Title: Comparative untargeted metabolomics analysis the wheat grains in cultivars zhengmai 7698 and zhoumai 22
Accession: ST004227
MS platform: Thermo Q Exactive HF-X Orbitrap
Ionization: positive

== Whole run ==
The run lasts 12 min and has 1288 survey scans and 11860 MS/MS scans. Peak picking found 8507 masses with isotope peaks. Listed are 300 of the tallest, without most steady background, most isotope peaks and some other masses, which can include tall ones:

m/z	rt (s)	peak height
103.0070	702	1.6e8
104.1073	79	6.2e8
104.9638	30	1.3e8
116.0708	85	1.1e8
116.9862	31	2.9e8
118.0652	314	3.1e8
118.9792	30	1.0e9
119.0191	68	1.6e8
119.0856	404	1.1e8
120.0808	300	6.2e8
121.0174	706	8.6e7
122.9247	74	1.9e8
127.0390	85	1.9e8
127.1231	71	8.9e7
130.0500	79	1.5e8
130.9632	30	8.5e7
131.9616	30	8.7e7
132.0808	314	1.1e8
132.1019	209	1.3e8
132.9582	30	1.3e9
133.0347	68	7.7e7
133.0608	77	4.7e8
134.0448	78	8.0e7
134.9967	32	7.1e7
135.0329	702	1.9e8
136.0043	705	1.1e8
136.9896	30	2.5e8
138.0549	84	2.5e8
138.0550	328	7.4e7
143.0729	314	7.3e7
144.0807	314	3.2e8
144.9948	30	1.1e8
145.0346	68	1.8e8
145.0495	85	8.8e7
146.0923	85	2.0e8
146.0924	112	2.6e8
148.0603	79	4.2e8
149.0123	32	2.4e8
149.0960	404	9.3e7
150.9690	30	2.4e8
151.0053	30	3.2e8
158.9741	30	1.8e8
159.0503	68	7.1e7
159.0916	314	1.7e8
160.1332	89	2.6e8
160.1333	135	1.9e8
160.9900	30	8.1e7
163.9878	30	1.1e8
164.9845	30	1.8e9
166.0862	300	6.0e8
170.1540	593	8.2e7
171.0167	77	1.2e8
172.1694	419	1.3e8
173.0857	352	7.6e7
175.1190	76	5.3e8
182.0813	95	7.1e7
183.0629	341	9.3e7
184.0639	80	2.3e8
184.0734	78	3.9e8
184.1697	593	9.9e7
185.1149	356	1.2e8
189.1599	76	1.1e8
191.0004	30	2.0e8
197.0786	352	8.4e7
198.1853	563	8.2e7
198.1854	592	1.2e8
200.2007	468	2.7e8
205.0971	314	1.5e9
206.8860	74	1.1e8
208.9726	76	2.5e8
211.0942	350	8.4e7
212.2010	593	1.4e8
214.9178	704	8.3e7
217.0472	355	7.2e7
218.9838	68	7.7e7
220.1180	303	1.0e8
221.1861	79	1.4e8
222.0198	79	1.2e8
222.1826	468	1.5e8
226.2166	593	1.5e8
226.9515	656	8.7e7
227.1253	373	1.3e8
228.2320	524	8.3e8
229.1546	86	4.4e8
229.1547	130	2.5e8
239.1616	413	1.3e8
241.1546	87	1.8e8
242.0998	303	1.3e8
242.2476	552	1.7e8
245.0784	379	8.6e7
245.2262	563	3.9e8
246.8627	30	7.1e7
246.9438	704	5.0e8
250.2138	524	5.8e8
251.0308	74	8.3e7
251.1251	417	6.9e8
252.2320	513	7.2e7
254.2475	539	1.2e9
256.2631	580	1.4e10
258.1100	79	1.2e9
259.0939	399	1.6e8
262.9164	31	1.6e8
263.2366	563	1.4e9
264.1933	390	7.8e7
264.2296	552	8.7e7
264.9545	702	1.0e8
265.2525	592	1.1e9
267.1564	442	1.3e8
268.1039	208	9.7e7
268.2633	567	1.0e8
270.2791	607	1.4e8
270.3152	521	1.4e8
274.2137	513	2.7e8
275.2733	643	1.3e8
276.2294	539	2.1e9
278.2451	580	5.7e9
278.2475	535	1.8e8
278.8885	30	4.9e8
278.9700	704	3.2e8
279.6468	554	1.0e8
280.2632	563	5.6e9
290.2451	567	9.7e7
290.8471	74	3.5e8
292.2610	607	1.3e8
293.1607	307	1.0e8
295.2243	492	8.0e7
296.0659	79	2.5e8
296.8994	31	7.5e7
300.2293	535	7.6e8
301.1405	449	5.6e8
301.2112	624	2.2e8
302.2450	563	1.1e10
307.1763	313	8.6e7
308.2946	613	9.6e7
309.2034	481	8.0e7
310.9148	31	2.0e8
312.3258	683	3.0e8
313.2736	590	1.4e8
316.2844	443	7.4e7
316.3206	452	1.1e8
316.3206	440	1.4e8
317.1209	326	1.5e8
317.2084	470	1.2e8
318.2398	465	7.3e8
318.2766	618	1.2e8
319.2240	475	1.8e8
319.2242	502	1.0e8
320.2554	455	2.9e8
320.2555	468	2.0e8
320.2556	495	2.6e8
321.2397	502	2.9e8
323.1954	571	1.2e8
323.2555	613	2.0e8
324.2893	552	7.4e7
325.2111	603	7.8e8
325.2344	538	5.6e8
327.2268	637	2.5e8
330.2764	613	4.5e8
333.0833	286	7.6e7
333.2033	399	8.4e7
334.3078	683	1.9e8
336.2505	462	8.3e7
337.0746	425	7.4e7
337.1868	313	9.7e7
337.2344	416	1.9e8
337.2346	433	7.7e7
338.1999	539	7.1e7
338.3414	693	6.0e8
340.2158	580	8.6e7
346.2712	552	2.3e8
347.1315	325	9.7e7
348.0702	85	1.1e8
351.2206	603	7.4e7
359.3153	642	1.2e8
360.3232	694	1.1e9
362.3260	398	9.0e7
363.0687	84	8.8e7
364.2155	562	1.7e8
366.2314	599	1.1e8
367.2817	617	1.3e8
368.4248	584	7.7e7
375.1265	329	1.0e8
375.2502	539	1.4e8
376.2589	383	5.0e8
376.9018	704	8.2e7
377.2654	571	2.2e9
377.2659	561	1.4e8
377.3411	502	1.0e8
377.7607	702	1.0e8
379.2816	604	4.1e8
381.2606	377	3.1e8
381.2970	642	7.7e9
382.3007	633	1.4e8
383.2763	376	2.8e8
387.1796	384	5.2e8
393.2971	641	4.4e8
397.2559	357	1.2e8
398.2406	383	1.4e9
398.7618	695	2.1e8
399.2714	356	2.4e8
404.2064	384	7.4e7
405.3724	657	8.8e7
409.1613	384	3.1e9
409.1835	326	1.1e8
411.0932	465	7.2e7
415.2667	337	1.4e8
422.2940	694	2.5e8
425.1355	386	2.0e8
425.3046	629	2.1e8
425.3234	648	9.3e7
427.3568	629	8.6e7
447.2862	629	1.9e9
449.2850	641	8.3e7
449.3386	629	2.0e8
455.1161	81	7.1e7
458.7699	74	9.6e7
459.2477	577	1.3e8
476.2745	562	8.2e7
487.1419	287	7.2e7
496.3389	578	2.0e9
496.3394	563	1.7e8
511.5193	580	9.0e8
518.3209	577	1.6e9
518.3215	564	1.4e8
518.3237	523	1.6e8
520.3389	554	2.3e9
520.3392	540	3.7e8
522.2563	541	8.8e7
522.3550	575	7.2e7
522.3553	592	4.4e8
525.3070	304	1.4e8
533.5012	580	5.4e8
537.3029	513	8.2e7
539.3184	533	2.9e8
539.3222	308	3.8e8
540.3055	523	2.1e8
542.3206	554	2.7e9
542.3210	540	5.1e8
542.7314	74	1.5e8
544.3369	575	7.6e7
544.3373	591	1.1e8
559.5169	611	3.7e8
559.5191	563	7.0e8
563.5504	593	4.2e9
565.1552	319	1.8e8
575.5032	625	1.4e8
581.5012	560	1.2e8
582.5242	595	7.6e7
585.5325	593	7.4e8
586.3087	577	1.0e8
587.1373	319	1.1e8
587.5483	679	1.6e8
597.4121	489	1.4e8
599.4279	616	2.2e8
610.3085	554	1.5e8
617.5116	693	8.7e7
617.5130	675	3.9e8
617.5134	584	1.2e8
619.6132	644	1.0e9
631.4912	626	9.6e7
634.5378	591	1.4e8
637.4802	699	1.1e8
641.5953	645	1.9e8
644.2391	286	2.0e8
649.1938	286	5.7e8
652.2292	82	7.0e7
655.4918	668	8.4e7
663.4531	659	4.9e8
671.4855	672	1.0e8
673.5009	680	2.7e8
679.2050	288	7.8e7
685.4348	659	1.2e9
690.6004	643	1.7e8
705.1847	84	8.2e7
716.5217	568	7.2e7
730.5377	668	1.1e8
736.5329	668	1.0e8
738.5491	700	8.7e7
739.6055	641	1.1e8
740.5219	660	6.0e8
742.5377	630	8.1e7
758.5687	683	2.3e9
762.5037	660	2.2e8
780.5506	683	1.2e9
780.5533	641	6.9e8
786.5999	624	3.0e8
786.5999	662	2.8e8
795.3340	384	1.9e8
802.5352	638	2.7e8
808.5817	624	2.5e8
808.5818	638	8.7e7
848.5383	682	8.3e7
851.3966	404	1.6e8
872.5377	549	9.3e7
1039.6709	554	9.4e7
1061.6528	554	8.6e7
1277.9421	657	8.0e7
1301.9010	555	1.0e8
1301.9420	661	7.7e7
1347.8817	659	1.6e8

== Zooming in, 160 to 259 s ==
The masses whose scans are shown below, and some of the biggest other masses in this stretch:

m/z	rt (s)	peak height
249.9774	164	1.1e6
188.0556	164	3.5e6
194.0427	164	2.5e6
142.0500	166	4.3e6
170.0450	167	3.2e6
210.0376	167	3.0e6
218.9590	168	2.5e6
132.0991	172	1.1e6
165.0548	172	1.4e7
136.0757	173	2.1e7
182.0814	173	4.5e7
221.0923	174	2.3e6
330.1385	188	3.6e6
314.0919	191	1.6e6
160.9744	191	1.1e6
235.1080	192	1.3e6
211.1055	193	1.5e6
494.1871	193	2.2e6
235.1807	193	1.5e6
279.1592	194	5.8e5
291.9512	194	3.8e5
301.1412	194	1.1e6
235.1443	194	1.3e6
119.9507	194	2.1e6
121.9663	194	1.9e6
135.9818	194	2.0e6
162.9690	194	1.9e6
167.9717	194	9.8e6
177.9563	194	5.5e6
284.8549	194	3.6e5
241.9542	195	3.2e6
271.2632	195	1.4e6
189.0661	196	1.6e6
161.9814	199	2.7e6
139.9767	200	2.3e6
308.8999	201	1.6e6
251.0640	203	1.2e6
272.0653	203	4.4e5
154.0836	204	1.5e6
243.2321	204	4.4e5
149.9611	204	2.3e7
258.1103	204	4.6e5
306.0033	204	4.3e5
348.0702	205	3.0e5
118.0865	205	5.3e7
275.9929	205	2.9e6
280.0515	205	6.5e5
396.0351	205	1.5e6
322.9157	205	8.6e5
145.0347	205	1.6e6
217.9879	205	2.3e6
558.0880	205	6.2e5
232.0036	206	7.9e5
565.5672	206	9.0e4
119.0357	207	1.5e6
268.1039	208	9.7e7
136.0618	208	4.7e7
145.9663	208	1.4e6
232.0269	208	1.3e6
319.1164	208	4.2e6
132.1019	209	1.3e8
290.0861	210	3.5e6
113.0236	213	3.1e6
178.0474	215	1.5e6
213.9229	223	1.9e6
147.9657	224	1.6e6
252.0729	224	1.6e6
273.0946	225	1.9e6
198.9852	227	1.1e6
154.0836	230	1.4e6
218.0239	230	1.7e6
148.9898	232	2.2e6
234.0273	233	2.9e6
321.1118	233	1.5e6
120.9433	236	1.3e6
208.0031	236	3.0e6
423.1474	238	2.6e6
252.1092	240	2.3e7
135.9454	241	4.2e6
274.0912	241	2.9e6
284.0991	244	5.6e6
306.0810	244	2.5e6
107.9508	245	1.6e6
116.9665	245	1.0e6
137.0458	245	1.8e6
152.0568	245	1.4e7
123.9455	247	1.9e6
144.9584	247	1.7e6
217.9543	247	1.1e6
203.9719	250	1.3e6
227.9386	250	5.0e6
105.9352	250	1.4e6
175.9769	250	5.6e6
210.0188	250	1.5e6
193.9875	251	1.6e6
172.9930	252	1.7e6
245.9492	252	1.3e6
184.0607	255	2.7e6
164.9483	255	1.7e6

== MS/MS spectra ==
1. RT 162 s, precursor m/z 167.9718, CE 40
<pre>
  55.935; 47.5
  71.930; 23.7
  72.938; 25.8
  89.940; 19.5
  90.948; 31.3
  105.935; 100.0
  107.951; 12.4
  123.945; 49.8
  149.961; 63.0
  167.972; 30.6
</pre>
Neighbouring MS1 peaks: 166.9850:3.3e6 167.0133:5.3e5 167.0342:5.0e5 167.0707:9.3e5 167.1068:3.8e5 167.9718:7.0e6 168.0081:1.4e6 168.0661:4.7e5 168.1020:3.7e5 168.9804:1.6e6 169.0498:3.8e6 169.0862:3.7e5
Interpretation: Reads as inorganic or metal-containing ion. (p = 0.80)

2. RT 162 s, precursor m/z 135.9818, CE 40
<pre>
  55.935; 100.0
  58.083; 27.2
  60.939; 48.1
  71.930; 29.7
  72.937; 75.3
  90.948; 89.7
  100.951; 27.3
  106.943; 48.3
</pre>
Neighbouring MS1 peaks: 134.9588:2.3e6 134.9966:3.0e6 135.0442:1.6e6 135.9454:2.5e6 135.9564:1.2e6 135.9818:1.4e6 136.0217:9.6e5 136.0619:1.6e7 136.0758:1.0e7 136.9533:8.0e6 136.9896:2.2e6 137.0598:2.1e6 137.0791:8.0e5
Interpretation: Reads as inorganic or metal-containing ion. (p = 0.80) The spectrum may be mixed.

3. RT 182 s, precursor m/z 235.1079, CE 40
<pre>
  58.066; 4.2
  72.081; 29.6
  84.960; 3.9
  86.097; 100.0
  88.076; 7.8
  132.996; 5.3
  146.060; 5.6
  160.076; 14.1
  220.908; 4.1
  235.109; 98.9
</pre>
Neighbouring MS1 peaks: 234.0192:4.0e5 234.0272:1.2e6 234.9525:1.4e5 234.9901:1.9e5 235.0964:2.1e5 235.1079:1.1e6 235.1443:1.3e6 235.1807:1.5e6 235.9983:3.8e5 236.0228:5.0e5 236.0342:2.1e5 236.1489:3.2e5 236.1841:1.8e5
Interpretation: Likely formula C12H14N2O3 ([M+H]+, ion C12H15N2O3+). The spectrum may be mixed.

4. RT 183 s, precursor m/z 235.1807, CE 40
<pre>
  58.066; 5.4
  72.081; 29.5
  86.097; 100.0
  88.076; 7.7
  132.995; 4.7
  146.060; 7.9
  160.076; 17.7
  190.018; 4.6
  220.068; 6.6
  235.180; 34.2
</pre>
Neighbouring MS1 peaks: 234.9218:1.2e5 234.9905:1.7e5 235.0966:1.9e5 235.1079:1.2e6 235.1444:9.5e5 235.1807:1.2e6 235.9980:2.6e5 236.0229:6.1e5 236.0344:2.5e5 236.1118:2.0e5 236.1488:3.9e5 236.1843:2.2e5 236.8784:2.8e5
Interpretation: Likely formula C14H22N2O ([M+H]+, ion C14H23N2O+). (p = 0.89) Likely class: Carboxylic acids and derivatives. The spectrum may be mixed.
Fragment ions:
  235.180 = precursor
  88.076 = C4H10NO+
  86.097 = C5H12N+
  72.081 = C4H10N+
  58.066 = C3H8N+

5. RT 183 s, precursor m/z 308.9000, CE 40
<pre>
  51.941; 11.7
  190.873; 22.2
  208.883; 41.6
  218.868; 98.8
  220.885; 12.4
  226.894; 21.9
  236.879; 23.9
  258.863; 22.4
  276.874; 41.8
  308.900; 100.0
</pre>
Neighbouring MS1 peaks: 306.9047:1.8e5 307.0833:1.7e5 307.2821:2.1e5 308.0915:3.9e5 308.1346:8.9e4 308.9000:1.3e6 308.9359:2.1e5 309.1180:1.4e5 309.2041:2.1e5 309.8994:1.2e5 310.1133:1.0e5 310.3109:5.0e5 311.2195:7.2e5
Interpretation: Reads as inorganic or metal-containing ion. (p = 0.80)

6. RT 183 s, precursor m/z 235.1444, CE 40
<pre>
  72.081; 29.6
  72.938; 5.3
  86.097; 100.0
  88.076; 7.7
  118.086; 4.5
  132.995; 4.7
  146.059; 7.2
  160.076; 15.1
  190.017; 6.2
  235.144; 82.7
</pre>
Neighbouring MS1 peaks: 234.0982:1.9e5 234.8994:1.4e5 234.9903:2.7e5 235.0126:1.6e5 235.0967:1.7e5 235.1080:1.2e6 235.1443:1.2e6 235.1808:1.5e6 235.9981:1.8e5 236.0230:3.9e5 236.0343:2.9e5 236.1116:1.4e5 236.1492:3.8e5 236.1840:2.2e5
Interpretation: Tentatively CC(O)CNCCc1c[nH]c2ccc(O)cc12 or a related isomer (C13H18N2O2, [M+H]+). The call may need more than this one scan. (p = 0.55) The spectrum may be mixed.
Fragment ions:
  235.144 = precursor
  160.076 = C10H10NO+ (C3H9NO lost)
  118.086 = C5H12NO2+
  88.076 = C4H10NO+
  86.097 = C5H12N+
  72.081 = C4H10N+
Chance of each structure for C13H18N2O2 [M+H]+:
  CC(O)CNCCc1c[nH]c2ccc(O)cc12 0.38
  CC(CO)NCCc1c[nH]c2ccc(O)cc12 0.03
  none of these 0.59

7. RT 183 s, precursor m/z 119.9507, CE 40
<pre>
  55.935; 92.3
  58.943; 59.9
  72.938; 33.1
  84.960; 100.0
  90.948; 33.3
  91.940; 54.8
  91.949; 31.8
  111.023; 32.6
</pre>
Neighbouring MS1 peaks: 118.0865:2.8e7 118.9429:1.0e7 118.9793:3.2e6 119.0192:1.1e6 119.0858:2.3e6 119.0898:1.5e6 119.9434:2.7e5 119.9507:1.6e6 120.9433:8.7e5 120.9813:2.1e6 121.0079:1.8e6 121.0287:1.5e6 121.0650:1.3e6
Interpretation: Reads as inorganic or metal-containing ion. (p = 0.80) The spectrum may be mixed.

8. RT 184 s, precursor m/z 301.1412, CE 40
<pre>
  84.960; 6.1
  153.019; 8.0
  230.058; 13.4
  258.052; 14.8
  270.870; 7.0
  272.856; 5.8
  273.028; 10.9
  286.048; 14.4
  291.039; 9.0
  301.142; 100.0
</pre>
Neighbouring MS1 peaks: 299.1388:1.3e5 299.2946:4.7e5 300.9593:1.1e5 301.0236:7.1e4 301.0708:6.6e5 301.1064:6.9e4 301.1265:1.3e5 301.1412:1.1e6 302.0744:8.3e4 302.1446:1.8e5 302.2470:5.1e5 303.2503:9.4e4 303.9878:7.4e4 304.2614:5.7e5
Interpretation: Composition C16H22NaO4+; not identified further. Another ion of the same compound would help confirm this.

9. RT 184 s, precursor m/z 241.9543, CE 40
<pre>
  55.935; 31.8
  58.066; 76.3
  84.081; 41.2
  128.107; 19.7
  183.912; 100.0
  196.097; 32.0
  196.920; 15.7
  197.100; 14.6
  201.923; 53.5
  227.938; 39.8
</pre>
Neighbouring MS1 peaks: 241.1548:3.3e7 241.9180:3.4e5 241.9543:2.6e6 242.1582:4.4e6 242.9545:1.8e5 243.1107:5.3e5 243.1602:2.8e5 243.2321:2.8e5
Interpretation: Reads as iron adduct ion (FeC4H10O6S+). (p = 0.90) The spectrum may be mixed.

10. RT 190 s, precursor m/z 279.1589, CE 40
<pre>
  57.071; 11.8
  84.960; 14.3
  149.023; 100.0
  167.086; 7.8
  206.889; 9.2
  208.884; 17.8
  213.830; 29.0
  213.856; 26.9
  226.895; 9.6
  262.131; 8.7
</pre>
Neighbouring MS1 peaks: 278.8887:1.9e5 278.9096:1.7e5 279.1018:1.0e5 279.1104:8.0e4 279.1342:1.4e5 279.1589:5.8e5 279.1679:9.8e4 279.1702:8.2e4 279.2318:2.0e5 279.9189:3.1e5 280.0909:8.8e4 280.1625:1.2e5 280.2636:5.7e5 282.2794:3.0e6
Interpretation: Composition C16H23O4+; not identified further. (p = 0.98). Likely class: Benzene and substituted derivatives.
Fragment ions:
  167.086 = C13H11+
  149.023 = C8H5O3+
  57.071 = C4H9+
Chance of each structure for C16H22O4 [M+H]+:
  Dibutyl phthalate, CCCCOC(=O)c1ccccc1C(=O)OCCCC 0.26
  Diisobutyl phthalate, CC(C)COC(=O)c1ccccc1C(=O)OCC(C)C 0.11
  Octyl hydrogen phthalate, CCCCCCCCOC(=O)c1ccccc1C(=O)O 0.09
  2-Methyl butyl propyl phthalate, CCCOC(=O)c1ccccc1C(=O)OCC(C)CC 0.06
  none of these 0.48

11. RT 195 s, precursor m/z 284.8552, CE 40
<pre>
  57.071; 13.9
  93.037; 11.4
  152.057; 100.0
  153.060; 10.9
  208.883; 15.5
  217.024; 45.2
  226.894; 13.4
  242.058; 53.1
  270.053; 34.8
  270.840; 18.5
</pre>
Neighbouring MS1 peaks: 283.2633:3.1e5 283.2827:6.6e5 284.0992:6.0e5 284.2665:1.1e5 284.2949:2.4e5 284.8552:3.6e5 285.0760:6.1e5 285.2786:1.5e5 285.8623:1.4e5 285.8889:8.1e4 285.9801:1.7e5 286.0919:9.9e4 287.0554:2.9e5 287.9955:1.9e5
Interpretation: Low-mass fragments fit 57.071 C4H9+. The spectrum may be mixed.

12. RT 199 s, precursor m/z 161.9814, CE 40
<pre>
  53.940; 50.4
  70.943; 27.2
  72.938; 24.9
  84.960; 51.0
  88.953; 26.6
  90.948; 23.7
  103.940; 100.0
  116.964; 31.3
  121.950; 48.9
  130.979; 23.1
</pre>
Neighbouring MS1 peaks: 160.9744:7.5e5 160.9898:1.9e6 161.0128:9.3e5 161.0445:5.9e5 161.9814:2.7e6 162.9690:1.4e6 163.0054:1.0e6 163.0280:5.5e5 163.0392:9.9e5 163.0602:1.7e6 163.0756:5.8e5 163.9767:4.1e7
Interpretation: Reads as inorganic or metal-containing ion. (p = 0.80)

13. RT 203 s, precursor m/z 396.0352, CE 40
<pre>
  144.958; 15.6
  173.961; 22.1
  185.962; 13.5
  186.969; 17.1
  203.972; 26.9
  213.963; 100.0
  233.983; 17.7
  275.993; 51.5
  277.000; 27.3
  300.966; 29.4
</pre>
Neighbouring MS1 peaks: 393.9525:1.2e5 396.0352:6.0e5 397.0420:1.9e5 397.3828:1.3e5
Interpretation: Reads as inorganic or metal-containing ion. (p = 0.65)

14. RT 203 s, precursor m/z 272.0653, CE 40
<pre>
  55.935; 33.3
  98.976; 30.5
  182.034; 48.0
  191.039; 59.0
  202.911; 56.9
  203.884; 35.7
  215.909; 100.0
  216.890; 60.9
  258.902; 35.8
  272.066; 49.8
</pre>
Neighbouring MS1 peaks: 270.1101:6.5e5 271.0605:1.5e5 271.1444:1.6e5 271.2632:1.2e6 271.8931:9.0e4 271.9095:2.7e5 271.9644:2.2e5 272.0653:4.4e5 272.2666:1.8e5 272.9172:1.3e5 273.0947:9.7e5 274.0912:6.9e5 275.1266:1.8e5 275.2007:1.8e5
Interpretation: Not annotated. The spectrum may be mixed.

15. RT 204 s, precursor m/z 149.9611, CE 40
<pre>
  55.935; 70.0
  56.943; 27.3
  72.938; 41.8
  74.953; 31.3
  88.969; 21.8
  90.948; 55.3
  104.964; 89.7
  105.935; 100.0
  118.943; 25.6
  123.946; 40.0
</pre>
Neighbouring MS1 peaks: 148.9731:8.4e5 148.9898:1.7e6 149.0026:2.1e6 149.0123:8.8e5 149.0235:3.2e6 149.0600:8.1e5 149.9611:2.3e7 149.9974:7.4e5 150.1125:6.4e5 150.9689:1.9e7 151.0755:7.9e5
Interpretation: Reads as inorganic or metal-containing ion. (p = 0.80)

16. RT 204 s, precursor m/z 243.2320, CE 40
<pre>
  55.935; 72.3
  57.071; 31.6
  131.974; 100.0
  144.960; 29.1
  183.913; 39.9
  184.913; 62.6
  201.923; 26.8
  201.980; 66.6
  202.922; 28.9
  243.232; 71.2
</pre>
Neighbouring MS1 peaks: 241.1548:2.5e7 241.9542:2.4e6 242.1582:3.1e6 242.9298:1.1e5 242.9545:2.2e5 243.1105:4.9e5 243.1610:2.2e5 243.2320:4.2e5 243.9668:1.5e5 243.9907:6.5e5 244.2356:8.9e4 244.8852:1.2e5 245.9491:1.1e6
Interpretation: Reads as inorganic or metal-containing ion. A better scan would help confirm this. (p = 0.78) The spectrum may be mixed.

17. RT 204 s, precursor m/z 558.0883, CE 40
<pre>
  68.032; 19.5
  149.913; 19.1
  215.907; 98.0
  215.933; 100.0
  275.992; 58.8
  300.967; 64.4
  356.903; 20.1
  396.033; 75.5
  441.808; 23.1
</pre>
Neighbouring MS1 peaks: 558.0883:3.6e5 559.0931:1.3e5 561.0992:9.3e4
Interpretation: Reads as inorganic or metal-containing ion. (p = 0.65)

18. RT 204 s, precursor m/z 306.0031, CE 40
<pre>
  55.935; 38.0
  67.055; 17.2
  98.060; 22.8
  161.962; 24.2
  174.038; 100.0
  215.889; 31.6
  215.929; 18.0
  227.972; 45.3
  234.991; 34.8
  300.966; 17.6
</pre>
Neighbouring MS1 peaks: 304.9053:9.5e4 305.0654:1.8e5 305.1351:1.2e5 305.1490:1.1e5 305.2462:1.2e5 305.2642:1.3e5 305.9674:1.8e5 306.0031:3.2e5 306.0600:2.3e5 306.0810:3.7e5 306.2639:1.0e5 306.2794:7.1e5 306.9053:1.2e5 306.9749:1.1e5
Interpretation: Low-mass fragments fit 98.060 C5H8NO+, 67.055 C5H7+. The spectrum may be mixed.

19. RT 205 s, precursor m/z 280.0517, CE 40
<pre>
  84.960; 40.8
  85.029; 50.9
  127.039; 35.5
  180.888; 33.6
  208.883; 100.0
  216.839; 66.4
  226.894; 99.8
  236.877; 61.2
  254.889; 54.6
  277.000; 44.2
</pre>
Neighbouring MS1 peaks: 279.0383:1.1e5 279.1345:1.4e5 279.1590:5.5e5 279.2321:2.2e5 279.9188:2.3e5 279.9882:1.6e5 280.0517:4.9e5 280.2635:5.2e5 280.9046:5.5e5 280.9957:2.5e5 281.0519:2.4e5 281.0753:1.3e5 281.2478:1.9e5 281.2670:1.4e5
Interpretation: Unassigned. The spectrum may be mixed.

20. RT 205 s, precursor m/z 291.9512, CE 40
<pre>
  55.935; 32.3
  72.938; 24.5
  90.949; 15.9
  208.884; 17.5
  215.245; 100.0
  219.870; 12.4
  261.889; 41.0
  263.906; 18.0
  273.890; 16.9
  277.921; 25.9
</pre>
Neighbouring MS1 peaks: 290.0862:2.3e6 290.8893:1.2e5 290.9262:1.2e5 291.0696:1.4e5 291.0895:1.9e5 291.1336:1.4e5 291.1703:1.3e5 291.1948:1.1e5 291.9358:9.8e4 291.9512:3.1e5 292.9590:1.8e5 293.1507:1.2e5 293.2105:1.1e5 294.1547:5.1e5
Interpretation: Reads as inorganic or metal-containing ion. (p = 0.80)

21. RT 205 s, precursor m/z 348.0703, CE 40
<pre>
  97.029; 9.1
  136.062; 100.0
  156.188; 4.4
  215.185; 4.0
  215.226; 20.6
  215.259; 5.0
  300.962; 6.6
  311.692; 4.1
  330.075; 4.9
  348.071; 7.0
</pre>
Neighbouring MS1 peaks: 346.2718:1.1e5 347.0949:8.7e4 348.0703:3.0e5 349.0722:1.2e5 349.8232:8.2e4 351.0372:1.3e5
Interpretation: Low-mass fragments fit 97.029 C5H5O2+.

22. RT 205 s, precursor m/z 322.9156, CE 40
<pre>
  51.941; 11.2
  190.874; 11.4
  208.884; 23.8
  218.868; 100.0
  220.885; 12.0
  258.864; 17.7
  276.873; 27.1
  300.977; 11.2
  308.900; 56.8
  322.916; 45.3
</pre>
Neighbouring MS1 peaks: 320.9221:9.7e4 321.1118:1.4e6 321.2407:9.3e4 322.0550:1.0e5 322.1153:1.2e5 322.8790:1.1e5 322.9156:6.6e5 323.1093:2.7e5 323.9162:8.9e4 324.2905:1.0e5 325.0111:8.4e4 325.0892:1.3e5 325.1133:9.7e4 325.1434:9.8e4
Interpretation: Reads as inorganic or metal-containing ion. (p = 0.80)

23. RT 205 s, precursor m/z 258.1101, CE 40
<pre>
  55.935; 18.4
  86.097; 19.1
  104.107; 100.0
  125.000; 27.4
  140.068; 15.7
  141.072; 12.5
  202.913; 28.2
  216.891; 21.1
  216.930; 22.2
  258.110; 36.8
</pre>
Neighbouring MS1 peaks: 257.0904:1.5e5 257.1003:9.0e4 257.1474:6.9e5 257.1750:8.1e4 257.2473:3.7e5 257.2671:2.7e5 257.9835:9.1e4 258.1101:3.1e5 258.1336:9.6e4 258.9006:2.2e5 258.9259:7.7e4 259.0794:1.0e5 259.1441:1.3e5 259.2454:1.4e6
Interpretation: Best ion formula, uncertain: C8H21NO6P+.

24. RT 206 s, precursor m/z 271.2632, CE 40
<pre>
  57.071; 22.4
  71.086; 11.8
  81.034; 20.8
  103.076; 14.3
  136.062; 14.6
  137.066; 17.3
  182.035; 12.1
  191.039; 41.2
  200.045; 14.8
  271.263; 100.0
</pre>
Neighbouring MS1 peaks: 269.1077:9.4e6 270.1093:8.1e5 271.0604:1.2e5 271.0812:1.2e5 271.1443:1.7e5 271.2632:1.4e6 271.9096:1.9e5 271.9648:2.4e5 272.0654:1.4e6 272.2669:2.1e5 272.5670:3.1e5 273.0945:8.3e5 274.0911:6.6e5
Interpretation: Likely formula C17H34O2 ([M+H]+, ion C17H35O2+).

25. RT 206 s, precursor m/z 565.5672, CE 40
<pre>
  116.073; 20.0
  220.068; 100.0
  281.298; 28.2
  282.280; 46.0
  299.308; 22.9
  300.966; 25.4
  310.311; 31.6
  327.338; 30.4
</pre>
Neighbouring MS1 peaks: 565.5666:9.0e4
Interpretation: Likely formula C36H72N2O2 ([M+H]+, ion C36H73N2O2+). Much of the strong signal is not assigned to this ion.

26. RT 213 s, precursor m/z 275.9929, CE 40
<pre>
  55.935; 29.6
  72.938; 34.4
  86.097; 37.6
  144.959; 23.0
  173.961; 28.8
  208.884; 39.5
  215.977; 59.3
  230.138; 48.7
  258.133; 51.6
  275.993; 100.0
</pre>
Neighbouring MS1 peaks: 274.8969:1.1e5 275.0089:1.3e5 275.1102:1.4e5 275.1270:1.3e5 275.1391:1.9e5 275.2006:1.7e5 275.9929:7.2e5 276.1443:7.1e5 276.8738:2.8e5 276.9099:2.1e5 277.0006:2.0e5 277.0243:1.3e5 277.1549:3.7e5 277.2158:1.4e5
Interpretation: Reads as inorganic or metal-containing ion. (p = 0.80)

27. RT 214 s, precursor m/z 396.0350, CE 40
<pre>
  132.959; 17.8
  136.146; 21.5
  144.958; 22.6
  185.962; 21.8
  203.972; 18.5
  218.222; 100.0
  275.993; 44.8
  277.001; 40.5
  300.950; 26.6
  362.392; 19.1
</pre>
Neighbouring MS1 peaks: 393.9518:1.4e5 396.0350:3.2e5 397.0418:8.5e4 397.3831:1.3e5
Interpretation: Reads as inorganic or metal-containing ion. A better scan would help confirm this. (p = 0.78)

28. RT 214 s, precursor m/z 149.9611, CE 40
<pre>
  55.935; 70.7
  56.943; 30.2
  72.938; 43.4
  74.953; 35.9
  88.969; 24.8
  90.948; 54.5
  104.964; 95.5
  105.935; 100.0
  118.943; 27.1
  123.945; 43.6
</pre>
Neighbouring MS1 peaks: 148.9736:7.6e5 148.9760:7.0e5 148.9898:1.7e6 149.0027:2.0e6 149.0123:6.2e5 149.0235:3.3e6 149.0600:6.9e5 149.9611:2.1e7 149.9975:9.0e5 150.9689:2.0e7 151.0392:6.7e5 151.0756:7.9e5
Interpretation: Reads as inorganic or metal-containing ion. (p = 0.80)

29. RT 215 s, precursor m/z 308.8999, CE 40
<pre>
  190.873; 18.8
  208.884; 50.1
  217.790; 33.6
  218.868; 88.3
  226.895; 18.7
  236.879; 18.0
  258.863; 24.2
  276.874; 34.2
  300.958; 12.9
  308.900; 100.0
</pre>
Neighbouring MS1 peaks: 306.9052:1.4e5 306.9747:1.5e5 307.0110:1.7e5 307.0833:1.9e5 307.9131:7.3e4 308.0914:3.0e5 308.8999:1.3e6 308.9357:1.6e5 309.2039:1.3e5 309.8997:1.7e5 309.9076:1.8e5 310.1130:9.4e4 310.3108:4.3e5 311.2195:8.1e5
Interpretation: Reads as inorganic or metal-containing ion. (p = 0.80)

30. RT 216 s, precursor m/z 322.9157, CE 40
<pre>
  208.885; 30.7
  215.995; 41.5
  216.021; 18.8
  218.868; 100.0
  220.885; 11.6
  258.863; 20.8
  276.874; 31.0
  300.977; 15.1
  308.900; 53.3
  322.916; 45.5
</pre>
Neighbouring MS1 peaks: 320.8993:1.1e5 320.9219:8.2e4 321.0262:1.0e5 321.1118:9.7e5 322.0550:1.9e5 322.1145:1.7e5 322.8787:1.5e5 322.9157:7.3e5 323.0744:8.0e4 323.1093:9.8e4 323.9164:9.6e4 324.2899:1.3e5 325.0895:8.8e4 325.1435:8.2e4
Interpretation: Reads as inorganic or metal-containing ion. (p = 0.80)

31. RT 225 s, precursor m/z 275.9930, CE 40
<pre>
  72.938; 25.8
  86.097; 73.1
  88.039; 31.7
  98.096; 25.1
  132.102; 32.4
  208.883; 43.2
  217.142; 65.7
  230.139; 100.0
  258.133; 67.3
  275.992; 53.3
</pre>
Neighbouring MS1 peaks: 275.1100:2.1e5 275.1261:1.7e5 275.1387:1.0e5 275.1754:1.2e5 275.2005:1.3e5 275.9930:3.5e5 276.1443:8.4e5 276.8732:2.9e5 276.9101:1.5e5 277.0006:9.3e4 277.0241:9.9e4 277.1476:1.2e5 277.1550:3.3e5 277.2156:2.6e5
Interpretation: Reads as inorganic or metal-containing ion. A better scan would help confirm this. (p = 0.78) The spectrum may be mixed.

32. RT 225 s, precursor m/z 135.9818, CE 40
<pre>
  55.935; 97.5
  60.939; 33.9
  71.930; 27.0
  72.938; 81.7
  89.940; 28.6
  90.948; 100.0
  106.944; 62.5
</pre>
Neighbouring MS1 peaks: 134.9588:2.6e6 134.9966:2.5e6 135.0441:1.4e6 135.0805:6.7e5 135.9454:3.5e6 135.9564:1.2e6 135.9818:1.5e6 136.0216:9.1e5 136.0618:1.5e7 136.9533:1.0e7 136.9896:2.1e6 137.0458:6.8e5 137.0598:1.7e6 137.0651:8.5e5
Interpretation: Reads as inorganic or metal-containing ion. (p = 0.80) The spectrum may be mixed.

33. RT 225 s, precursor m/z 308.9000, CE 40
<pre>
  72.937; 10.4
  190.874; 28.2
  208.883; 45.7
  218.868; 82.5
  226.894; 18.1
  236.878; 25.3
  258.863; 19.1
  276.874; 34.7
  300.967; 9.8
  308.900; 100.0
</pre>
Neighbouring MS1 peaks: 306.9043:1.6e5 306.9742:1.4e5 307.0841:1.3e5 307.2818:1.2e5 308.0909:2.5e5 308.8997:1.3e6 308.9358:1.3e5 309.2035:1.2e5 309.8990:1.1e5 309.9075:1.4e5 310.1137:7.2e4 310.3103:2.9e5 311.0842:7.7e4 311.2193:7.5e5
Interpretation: Reads as inorganic or metal-containing ion. (p = 0.80)

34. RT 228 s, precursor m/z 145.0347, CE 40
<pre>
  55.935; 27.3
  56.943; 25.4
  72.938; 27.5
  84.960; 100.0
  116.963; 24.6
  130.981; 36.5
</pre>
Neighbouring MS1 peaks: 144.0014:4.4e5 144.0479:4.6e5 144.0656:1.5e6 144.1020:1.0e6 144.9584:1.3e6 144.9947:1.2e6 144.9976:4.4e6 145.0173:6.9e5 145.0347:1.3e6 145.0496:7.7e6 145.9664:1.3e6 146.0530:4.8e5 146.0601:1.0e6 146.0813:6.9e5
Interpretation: Reads as inorganic or metal-containing ion. (p = 0.80) The spectrum may be mixed.

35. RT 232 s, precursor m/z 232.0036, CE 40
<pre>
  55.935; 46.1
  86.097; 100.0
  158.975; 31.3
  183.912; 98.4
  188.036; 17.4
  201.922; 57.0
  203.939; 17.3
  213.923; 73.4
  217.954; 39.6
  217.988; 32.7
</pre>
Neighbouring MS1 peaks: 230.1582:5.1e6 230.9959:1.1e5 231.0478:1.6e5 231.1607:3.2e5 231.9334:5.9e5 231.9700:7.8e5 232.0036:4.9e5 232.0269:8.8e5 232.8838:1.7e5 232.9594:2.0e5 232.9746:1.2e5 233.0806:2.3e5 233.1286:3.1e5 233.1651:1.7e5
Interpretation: Reads as inorganic or metal-containing ion. (p = 0.80) The spectrum may be mixed.

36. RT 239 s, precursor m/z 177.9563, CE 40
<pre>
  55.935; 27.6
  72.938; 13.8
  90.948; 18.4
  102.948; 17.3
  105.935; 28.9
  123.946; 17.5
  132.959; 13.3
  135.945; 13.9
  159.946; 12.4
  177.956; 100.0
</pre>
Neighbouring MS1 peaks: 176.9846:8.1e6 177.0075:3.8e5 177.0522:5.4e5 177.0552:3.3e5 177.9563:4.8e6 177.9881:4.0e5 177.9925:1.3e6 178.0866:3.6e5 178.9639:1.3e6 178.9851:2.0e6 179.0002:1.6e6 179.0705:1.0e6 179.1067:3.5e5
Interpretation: Reads as inorganic or metal-containing ion. (p = 0.80)

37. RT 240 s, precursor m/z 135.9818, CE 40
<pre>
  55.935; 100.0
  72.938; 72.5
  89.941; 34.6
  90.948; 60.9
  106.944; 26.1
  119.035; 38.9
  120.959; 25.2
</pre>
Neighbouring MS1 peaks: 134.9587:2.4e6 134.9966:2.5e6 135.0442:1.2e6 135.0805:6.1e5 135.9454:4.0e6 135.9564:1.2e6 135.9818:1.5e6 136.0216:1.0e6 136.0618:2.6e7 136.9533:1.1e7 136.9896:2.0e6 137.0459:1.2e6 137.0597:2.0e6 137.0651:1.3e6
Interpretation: Reads as inorganic or metal-containing ion. (p = 0.80) The spectrum may be mixed.

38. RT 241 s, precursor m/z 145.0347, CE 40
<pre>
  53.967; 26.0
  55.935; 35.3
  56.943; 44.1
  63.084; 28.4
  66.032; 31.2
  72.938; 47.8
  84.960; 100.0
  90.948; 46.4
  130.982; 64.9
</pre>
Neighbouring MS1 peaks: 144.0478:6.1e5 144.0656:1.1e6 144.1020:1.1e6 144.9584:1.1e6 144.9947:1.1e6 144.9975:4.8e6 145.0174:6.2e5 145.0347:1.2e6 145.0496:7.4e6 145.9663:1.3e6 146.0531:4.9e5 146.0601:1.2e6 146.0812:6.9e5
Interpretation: Reads as inorganic or metal-containing ion. (p = 0.80) The spectrum may be mixed.

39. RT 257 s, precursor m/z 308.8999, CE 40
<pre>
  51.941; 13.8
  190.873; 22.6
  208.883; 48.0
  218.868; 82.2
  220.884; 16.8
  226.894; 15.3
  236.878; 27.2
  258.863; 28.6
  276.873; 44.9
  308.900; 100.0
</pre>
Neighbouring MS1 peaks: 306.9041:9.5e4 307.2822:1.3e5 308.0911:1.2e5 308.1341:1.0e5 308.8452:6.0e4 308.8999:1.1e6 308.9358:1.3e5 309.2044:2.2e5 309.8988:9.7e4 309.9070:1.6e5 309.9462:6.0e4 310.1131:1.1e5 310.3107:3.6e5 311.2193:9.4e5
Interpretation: Reads as inorganic or metal-containing ion. (p = 0.80)

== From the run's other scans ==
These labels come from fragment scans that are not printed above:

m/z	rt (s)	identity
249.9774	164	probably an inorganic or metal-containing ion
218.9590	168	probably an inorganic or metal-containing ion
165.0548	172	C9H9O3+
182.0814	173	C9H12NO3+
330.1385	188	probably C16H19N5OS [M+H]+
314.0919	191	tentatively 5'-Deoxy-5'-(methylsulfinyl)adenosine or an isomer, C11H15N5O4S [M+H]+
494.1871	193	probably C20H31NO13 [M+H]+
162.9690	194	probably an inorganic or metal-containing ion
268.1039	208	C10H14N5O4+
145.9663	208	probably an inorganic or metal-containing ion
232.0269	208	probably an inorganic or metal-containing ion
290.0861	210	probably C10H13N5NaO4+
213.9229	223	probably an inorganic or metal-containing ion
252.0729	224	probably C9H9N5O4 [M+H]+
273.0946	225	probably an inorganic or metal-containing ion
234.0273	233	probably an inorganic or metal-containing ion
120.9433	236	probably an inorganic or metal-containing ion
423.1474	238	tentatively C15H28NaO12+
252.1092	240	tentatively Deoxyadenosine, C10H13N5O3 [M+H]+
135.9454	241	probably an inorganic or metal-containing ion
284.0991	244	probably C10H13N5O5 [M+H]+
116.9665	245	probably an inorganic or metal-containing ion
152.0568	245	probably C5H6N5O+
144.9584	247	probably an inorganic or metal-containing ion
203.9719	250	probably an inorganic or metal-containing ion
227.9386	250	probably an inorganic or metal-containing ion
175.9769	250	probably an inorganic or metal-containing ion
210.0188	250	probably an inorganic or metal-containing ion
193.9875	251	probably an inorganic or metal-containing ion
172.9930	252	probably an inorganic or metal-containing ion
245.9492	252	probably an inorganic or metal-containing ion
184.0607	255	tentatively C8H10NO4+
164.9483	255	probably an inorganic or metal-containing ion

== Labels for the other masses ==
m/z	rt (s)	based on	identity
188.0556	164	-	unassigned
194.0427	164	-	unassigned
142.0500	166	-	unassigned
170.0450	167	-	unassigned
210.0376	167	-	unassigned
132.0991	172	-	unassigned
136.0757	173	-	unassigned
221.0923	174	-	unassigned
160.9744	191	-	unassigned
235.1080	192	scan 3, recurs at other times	probably C12H14N2O3 [M+H]+ (the spectrum may be mixed) (perhaps background, or a peak's tail)
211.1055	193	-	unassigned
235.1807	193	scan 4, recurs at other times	probably C14H22N2O [M+H]+ (the spectrum may be mixed) (perhaps background, or a peak's tail)
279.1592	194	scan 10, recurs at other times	C16H23O4+ (perhaps background, or a peak's tail)
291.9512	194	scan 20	probably an inorganic or metal-containing ion
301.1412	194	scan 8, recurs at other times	probably C16H22NaO4+ (perhaps background, or a peak's tail)
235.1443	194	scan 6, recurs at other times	tentatively CC(O)CNCCc1c[nH]c2ccc(O)cc12 or an isomer, C13H18N2O2 [M+H]+ (the spectrum may be mixed) (perhaps background, or a peak's tail)
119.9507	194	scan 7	probably an inorganic or metal-containing ion
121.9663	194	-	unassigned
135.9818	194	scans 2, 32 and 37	probably an inorganic or metal-containing ion
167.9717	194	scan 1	probably an inorganic or metal-containing ion
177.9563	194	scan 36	probably an inorganic or metal-containing ion
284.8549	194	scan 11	unassigned
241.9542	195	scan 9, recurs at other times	probably an iron adduct ion (perhaps background, or a peak's tail)
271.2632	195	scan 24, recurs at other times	probably C17H34O2 [M+H]+ (perhaps background, or a peak's tail)
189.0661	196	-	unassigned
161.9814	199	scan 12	probably an inorganic or metal-containing ion
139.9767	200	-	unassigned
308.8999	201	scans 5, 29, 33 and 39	probably an inorganic or metal-containing ion
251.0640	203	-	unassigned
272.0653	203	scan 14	unassigned
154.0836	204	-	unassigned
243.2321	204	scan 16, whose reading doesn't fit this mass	unassigned
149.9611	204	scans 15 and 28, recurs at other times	probably an inorganic or metal-containing ion (perhaps background, or a peak's tail)
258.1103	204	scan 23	tentatively C8H21NO6P+
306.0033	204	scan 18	unassigned
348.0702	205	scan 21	unassigned
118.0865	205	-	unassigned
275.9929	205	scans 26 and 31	probably an inorganic or metal-containing ion
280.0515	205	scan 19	unassigned
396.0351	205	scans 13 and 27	probably an inorganic or metal-containing ion
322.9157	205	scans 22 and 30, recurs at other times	probably an inorganic or metal-containing ion (perhaps background, or a peak's tail)
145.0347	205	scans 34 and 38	probably an inorganic or metal-containing ion
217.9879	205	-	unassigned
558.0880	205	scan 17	probably an inorganic or metal-containing ion
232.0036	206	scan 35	probably an inorganic or metal-containing ion
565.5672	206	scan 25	probably C36H72N2O2 [M+H]+ (the spectrum may be mixed)
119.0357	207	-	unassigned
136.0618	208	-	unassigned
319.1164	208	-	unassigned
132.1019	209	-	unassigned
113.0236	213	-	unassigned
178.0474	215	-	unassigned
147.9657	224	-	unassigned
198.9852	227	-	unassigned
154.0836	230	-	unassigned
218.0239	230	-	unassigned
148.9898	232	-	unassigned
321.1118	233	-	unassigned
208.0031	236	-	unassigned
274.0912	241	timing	probably [M+Na]+ of the molecule that gives 252.1092 (tentatively Deoxyadenosine)
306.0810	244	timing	probably [M+Na]+ of the molecule that gives 284.0991 (C10H13N5O5)
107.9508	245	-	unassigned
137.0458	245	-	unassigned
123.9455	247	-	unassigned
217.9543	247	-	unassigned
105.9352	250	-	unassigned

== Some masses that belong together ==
- At 240 s, 2 masses probably come from one molecule, tentatively Deoxyadenosine (C10H13N5O3): 252.1092 [M+H]+ and 274.0912 [M+Na]+.
- At 244 s, 2 masses probably come from one molecule, C10H13N5O5: 284.0991 [M+H]+ and 306.0810 [M+Na]+.